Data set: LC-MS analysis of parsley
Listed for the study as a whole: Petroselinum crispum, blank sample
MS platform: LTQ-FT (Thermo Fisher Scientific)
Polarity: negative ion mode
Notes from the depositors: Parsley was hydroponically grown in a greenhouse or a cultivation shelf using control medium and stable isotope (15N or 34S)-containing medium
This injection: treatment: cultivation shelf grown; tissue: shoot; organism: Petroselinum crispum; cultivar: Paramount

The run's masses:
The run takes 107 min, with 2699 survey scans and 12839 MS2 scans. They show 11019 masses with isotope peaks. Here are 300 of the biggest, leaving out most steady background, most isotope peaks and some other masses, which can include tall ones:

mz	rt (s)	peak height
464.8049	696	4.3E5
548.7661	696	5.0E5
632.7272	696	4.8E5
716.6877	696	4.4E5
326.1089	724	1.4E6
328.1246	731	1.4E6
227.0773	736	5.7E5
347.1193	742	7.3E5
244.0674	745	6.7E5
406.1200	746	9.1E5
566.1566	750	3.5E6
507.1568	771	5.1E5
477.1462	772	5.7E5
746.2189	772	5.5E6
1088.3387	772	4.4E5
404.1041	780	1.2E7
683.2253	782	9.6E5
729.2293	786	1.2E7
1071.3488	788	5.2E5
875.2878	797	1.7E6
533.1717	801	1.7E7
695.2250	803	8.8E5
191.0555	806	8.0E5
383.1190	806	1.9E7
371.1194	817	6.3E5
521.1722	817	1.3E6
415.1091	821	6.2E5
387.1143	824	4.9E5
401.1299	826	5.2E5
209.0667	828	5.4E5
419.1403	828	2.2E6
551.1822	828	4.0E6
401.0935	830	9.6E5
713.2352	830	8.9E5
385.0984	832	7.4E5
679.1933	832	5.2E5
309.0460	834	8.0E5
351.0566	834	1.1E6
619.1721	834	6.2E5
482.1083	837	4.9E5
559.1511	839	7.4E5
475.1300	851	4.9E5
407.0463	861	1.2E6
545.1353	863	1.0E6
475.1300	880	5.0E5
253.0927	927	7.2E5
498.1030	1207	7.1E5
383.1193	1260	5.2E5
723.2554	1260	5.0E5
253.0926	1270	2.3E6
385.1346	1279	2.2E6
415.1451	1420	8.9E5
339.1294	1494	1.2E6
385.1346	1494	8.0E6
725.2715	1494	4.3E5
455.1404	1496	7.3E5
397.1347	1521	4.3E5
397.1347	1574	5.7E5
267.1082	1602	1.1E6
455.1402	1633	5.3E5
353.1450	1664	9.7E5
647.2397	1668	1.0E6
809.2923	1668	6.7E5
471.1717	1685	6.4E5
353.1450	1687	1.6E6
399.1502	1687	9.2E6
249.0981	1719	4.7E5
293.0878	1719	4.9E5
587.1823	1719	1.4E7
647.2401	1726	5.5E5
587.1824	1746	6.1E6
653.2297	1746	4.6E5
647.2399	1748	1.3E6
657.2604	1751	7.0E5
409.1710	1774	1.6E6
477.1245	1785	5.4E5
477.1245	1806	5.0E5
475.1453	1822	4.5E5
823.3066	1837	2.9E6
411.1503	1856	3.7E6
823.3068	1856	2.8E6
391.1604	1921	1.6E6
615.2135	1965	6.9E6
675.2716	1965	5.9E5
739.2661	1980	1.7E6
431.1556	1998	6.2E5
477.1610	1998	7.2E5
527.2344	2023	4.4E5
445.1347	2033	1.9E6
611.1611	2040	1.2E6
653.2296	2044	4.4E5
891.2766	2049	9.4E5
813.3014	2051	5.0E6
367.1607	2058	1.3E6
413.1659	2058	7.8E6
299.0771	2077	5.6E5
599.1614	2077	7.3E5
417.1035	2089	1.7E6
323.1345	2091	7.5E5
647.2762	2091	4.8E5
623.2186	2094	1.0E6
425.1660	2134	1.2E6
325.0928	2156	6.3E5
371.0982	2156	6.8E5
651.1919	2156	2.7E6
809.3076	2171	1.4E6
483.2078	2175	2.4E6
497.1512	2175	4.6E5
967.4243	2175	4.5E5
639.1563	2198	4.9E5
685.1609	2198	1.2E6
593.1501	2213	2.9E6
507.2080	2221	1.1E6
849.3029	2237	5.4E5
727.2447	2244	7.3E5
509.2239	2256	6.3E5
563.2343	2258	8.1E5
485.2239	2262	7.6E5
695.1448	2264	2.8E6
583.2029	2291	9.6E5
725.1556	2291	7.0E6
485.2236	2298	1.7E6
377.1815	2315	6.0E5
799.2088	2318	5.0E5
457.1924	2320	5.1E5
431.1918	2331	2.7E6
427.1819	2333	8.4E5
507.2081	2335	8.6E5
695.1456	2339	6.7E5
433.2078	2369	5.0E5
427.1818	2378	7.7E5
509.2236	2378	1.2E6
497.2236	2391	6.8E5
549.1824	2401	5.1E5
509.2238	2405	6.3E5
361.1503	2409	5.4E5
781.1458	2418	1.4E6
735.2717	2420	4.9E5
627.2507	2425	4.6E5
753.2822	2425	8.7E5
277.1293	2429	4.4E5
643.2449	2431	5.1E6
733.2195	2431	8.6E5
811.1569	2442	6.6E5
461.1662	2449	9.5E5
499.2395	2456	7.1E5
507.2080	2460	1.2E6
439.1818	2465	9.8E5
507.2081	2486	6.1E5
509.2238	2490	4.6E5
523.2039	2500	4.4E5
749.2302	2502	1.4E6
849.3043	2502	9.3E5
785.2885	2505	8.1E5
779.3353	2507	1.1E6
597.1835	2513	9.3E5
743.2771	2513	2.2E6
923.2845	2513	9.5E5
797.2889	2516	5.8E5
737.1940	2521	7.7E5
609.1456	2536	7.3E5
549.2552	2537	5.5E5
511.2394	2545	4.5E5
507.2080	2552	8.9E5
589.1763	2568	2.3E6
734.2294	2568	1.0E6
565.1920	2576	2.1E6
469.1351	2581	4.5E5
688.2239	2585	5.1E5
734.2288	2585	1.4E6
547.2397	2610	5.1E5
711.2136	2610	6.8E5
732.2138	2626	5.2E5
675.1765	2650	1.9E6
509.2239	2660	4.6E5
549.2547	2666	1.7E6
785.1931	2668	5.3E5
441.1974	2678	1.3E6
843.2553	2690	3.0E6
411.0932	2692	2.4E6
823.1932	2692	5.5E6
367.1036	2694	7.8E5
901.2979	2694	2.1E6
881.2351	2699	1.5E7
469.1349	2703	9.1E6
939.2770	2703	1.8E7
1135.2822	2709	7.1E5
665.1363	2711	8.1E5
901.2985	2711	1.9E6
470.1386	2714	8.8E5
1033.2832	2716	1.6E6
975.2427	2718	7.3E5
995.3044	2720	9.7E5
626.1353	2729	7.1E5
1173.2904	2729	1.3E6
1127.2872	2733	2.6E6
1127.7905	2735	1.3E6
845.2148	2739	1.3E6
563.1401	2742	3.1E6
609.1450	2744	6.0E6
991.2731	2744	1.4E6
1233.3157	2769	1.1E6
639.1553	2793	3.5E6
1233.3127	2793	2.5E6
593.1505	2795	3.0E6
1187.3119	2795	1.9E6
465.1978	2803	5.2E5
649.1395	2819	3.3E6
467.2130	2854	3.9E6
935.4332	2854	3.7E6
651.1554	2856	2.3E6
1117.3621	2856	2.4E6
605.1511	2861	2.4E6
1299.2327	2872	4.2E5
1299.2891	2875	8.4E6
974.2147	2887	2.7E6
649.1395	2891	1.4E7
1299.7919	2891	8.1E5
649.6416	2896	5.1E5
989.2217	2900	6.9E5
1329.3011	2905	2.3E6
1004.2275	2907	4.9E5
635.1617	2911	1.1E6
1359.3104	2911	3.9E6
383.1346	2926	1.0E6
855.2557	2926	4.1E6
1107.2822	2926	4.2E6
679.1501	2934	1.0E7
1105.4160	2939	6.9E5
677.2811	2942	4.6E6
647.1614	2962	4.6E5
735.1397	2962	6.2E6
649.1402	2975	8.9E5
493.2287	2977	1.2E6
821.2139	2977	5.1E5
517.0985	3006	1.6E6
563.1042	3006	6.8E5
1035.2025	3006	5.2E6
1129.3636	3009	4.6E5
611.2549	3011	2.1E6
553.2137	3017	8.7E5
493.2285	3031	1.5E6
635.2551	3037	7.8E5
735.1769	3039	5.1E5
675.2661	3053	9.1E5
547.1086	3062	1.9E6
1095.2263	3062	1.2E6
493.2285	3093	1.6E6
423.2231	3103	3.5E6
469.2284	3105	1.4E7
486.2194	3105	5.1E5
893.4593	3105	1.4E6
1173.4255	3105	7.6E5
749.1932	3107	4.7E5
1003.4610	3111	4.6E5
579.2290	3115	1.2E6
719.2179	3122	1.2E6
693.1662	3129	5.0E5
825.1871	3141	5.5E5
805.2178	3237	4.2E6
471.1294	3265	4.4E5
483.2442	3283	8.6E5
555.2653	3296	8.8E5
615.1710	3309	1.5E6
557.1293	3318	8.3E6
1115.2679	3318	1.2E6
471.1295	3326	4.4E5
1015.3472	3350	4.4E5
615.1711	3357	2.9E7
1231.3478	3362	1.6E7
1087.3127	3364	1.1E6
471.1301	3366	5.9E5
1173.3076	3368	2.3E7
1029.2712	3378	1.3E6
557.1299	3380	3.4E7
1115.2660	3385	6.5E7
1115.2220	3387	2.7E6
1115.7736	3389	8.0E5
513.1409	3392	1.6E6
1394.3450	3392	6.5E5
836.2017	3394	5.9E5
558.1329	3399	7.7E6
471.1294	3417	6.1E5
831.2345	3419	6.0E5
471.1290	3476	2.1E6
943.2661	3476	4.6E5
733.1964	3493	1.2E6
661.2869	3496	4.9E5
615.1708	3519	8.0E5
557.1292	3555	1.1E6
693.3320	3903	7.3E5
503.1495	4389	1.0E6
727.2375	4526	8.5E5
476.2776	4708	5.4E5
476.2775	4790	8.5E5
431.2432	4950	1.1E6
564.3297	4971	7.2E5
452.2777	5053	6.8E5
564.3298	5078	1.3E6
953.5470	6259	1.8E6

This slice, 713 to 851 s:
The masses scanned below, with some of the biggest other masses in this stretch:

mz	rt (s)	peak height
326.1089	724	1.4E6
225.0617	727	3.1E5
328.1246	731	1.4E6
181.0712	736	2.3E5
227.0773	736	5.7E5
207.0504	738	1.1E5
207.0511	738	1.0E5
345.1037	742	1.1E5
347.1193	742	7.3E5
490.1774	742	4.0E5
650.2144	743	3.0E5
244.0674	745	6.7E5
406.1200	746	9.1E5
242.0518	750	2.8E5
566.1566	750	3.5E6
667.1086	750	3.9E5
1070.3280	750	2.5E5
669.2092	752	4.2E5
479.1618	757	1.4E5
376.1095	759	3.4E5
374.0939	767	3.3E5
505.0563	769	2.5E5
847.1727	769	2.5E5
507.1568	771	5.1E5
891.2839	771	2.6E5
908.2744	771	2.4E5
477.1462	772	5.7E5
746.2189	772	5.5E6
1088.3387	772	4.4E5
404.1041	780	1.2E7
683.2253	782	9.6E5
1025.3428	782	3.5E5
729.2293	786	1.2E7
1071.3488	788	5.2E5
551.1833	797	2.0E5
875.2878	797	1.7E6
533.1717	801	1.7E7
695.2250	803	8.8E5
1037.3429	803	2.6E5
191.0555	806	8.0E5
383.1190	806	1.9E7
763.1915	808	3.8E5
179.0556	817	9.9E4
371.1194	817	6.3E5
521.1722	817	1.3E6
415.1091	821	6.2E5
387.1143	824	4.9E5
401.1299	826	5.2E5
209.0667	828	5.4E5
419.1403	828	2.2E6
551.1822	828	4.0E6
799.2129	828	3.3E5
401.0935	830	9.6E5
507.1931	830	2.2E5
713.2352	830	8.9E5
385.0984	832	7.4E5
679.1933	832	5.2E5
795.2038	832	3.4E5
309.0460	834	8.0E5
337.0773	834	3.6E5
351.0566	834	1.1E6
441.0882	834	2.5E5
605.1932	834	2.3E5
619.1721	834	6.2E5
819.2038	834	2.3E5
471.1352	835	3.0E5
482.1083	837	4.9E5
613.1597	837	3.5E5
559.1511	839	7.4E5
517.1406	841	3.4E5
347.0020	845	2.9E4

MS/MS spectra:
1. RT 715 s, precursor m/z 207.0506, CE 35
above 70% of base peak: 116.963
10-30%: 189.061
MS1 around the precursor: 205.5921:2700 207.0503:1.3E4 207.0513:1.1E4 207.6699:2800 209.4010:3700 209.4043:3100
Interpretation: Best ion formula, uncertain: C7H11O7-. Another ion of the same compound would help confirm this. Some main peaks are unassigned, so the spectrum may be mixed. The spectrum may be mixed.

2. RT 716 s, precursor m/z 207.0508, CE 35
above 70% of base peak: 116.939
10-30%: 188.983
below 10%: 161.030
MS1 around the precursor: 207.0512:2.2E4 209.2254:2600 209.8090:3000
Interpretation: Composition C7H11O7-; not identified further. Another ion of the same compound would help confirm this. Some main peaks are unassigned, so the spectrum may be mixed.

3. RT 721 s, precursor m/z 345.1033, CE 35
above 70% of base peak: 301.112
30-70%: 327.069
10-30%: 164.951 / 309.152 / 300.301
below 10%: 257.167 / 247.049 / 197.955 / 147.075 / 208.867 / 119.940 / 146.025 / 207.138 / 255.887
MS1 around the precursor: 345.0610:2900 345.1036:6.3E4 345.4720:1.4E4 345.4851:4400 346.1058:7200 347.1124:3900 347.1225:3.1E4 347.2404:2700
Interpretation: Tentative formulas, best first: C16H17N4O3S-, score 0.10.

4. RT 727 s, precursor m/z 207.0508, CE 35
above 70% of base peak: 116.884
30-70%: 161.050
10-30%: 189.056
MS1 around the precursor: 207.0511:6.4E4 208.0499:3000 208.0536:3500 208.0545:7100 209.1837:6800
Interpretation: Composition C7H11O7-; not identified further. Another ion of the same compound would help confirm this. Some main peaks are unassigned, so the spectrum may be mixed.

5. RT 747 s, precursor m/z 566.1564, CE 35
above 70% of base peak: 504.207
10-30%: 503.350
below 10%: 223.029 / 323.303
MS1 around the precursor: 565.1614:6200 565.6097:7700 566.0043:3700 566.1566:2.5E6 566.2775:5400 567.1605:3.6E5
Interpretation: Tentative formulas, best first: C22H34NO12P2-, score 0.30.

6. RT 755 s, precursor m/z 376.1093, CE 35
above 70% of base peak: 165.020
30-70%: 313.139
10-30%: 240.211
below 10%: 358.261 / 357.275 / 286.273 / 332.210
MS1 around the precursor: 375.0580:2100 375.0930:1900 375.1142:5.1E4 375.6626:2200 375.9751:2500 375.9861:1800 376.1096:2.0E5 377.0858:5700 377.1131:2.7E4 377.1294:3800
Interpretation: Best ion formula, uncertain: C11H22NO13-. Estimated probability 0.58.
Peak assignments: 165.020 C8H5O4-

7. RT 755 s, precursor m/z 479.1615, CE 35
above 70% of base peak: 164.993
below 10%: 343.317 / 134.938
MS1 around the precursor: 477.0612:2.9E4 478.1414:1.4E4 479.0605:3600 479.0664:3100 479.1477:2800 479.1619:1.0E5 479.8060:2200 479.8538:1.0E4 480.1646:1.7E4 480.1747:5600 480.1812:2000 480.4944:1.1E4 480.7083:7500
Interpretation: Tentative formulas, best first: C24H26F3N2O3S-, score 0.33.

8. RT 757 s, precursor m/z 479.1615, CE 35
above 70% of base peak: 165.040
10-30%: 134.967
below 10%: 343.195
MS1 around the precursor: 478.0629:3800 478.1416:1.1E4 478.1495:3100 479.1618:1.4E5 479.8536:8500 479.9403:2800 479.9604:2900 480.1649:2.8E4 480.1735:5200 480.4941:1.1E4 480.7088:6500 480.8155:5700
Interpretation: Tentative formulas, best first: C24H26F3N2O3S-, score 0.55; C27H25F2N2O2S-, score 0.42. If right, neutral C24H27F3N2O3S, [M-H]-.

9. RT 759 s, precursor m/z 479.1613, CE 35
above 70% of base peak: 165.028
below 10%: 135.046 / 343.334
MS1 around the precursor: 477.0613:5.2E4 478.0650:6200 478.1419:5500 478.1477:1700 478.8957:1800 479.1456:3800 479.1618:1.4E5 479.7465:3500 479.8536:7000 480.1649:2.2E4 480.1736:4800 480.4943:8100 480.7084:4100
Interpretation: Tentative formulas, best first: C24H26F3N2O3S-, score 0.57. If right, neutral C24H27F3N2O3S, [M-H]-.

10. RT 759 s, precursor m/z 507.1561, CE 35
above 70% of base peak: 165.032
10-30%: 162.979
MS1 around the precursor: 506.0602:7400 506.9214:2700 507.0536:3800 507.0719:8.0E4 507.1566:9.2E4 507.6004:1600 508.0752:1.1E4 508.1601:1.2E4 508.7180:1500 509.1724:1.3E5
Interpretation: Tentative formulas, best first: C22H29N4O6P2-, score 0.43. The spectrum may be mixed.

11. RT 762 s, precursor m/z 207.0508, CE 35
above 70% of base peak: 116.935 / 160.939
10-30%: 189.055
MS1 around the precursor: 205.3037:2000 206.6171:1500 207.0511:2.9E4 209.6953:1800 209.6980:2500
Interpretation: Best ion formula, uncertain: C7H11O7-. Some main peaks are unassigned, so the spectrum may be mixed.

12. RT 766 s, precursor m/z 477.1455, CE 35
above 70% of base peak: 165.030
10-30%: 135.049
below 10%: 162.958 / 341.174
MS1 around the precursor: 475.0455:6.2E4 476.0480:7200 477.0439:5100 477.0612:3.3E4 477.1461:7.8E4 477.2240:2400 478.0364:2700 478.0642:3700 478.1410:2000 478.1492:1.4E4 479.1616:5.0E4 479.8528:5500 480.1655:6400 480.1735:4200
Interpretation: Tentative formulas, best first: C21H25N4O7S-, score 0.11.

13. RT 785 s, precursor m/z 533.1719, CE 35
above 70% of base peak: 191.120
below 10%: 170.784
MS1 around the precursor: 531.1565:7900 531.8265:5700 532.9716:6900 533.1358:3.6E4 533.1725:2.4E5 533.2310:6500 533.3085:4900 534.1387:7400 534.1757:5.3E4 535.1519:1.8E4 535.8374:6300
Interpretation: Best ion formula, uncertain: C19H33O17-. A better scan would help confirm this. Some main peaks are unassigned, so the spectrum may be mixed.

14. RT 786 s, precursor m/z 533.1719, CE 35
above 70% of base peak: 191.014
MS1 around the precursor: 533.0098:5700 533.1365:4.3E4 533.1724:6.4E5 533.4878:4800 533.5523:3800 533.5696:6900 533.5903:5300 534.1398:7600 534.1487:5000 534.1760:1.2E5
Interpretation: Best ion formula, uncertain: C19H33O17-. A better scan would help confirm this. Estimated probability 0.79.

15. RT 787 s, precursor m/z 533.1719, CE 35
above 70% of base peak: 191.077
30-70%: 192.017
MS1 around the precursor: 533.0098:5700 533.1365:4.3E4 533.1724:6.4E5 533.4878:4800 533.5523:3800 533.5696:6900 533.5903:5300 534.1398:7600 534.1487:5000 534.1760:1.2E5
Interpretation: Best ion formula, uncertain: C19H33O17-. A better scan would help confirm this. Some main peaks are unassigned, so the spectrum may be mixed.

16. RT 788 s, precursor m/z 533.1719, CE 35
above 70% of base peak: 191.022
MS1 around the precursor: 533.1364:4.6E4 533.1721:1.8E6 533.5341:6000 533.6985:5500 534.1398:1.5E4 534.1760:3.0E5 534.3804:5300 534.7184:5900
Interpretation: Best ion formula, uncertain: C19H33O17-. A better scan would help confirm this. Some main peaks are unassigned, so the spectrum may be mixed.

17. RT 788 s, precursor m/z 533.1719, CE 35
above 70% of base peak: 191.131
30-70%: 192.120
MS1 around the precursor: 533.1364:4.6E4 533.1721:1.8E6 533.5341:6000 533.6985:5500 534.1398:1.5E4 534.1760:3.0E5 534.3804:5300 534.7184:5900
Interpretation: Best ion formula, uncertain: C19H33O17-. A better scan would help confirm this. Some main peaks are unassigned, so the spectrum may be mixed.

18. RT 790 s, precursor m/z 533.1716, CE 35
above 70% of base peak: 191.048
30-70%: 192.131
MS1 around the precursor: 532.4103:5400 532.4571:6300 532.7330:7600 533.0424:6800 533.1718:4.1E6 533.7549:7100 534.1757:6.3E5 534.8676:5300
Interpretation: Best ion formula, uncertain: C19H33O17-. A better scan would help confirm this. Some main peaks are unassigned, so the spectrum may be mixed.

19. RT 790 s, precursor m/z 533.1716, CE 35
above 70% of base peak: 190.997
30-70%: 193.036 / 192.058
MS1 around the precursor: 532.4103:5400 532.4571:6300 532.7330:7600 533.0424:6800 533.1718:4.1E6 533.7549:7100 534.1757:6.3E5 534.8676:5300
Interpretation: Best ion formula, uncertain: C19H33O17-. A better scan would help confirm this.

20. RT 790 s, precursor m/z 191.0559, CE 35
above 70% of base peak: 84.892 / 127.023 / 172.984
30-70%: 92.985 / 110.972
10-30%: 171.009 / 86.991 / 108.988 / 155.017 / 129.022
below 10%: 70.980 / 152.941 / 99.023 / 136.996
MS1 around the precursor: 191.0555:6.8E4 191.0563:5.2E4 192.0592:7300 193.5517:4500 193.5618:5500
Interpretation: Best ion formula, uncertain: C7H11O6-. Some main peaks are unassigned, so the spectrum may be mixed.

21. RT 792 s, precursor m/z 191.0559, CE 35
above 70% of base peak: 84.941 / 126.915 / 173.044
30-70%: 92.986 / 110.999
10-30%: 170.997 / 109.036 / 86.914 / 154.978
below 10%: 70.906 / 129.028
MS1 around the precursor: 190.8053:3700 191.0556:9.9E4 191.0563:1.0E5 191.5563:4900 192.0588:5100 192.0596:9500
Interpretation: Best ion formula, uncertain: C7H11O6-. Some main peaks are unassigned, so the spectrum may be mixed. The spectrum may be mixed.

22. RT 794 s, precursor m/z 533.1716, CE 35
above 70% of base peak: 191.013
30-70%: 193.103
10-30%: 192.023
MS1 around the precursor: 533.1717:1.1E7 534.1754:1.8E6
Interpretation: Best ion formula, uncertain: C19H33O17-. A better scan would help confirm this. Estimated probability 0.80.

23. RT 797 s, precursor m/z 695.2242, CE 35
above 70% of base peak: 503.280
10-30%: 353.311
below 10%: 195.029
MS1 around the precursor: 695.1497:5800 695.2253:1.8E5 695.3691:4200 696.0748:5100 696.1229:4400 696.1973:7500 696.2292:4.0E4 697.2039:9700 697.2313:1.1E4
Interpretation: Best ion formula, uncertain: C25H43O22-. A better scan would help confirm this. Some main peaks are unassigned, so the spectrum may be mixed.

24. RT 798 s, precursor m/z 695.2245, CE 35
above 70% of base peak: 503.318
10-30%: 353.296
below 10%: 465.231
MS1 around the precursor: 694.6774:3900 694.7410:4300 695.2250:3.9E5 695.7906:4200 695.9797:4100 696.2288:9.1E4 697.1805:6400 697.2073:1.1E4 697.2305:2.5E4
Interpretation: Best ion formula, uncertain: C25H43O22-. A better scan would help confirm this. Some main peaks are unassigned, so the spectrum may be mixed.

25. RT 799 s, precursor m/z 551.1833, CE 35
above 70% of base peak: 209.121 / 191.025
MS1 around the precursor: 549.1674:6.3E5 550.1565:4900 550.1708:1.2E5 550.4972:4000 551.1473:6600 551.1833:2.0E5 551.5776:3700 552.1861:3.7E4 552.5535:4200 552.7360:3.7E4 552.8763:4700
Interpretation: Best ion formula, uncertain: C19H35O18-. Another ion of the same compound would help confirm this. Some main peaks are unassigned, so the spectrum may be mixed.

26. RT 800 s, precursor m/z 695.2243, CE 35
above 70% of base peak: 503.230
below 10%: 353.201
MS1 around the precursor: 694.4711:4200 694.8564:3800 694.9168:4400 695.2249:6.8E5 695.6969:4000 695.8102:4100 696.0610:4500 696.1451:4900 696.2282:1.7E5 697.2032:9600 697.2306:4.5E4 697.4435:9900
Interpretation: Best ion formula, uncertain: C25H43O22-. A better scan would help confirm this.

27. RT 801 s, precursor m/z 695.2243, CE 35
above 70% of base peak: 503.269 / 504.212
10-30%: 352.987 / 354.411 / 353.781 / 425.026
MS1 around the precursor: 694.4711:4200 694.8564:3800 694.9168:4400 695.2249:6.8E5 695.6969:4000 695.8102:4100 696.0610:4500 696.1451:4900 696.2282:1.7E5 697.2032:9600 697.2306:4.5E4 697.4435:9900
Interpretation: Best ion formula, uncertain: C25H43O22-. A better scan would help confirm this.

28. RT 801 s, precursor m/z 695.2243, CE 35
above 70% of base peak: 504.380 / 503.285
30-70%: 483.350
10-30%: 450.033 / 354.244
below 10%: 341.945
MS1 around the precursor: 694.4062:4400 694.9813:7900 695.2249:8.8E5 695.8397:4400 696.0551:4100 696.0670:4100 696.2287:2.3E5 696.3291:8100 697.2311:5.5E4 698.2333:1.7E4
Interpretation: Best ion formula, uncertain: C25H43O22-. A better scan would help confirm this. Some main peaks are unassigned, so the spectrum may be mixed.

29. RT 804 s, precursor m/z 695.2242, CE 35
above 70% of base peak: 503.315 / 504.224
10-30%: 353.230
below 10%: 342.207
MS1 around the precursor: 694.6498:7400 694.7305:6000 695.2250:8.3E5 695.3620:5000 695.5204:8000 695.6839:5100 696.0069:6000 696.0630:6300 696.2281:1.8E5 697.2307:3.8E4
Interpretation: Best ion formula, uncertain: C25H43O22-. A better scan would help confirm this.

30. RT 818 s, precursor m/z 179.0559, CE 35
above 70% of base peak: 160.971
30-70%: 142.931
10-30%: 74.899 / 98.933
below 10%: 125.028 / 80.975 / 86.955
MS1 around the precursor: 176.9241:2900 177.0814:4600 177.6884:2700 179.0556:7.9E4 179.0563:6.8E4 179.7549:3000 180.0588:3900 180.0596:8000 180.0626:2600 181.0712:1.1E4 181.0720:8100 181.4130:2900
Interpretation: Best ion formula, uncertain: C6H11O6-. Some main peaks are unassigned, so the spectrum may be mixed.

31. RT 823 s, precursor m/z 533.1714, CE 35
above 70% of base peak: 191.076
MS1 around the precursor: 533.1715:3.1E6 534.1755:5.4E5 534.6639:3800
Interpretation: Best ion formula, uncertain: C19H33O17-. A better scan would help confirm this. Some main peaks are unassigned, so the spectrum may be mixed.

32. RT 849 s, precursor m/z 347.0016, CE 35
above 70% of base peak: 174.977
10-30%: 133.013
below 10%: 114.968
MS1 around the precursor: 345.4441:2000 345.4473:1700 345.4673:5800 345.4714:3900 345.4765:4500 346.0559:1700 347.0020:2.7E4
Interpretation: Likely inorganic or metal-containing ion. Estimated probability 0.65.

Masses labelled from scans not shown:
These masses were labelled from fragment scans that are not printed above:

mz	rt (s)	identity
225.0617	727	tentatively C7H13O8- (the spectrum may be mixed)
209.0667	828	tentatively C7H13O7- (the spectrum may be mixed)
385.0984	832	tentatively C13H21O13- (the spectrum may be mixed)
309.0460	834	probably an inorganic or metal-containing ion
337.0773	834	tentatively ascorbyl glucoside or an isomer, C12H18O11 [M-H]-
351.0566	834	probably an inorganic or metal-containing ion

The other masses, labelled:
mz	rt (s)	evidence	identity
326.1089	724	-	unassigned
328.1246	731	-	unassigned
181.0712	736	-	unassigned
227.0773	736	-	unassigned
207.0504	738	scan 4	probably C7H11O7- (the spectrum may be mixed)
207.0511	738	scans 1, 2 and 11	tentatively C7H11O7- (the spectrum may be mixed)
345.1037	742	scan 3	unassigned
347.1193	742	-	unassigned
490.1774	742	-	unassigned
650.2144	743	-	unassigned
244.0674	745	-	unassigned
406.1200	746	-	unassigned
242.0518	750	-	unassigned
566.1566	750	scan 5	unassigned
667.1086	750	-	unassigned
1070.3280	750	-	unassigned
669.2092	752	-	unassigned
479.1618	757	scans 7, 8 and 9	unassigned
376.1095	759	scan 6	tentatively C11H22NO13-
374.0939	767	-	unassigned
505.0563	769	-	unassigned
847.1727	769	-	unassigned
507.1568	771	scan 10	unassigned
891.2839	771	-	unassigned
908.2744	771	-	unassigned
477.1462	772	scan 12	unassigned
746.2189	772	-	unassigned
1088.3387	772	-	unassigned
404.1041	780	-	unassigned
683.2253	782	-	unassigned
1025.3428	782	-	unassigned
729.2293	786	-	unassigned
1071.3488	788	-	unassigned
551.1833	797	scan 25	tentatively C19H35O18- (the spectrum may be mixed)
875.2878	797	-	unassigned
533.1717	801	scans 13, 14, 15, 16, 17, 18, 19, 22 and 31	tentatively C19H33O17- (the spectrum may be mixed)
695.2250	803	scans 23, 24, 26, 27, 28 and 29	tentatively C25H43O22- (the spectrum may be mixed)
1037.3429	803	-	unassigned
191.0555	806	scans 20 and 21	tentatively C7H11O6- (the spectrum may be mixed)
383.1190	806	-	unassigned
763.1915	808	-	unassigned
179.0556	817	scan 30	tentatively C6H11O6- (the spectrum may be mixed)
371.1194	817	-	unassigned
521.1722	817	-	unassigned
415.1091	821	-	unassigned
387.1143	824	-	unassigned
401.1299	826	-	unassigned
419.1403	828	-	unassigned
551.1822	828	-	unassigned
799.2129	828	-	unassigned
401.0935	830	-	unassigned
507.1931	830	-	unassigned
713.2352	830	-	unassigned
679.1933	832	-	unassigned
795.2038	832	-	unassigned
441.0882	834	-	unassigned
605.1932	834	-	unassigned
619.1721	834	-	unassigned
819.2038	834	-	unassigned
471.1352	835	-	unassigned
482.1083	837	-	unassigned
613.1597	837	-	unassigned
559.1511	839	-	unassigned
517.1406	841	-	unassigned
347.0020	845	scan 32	probably an inorganic or metal-containing ion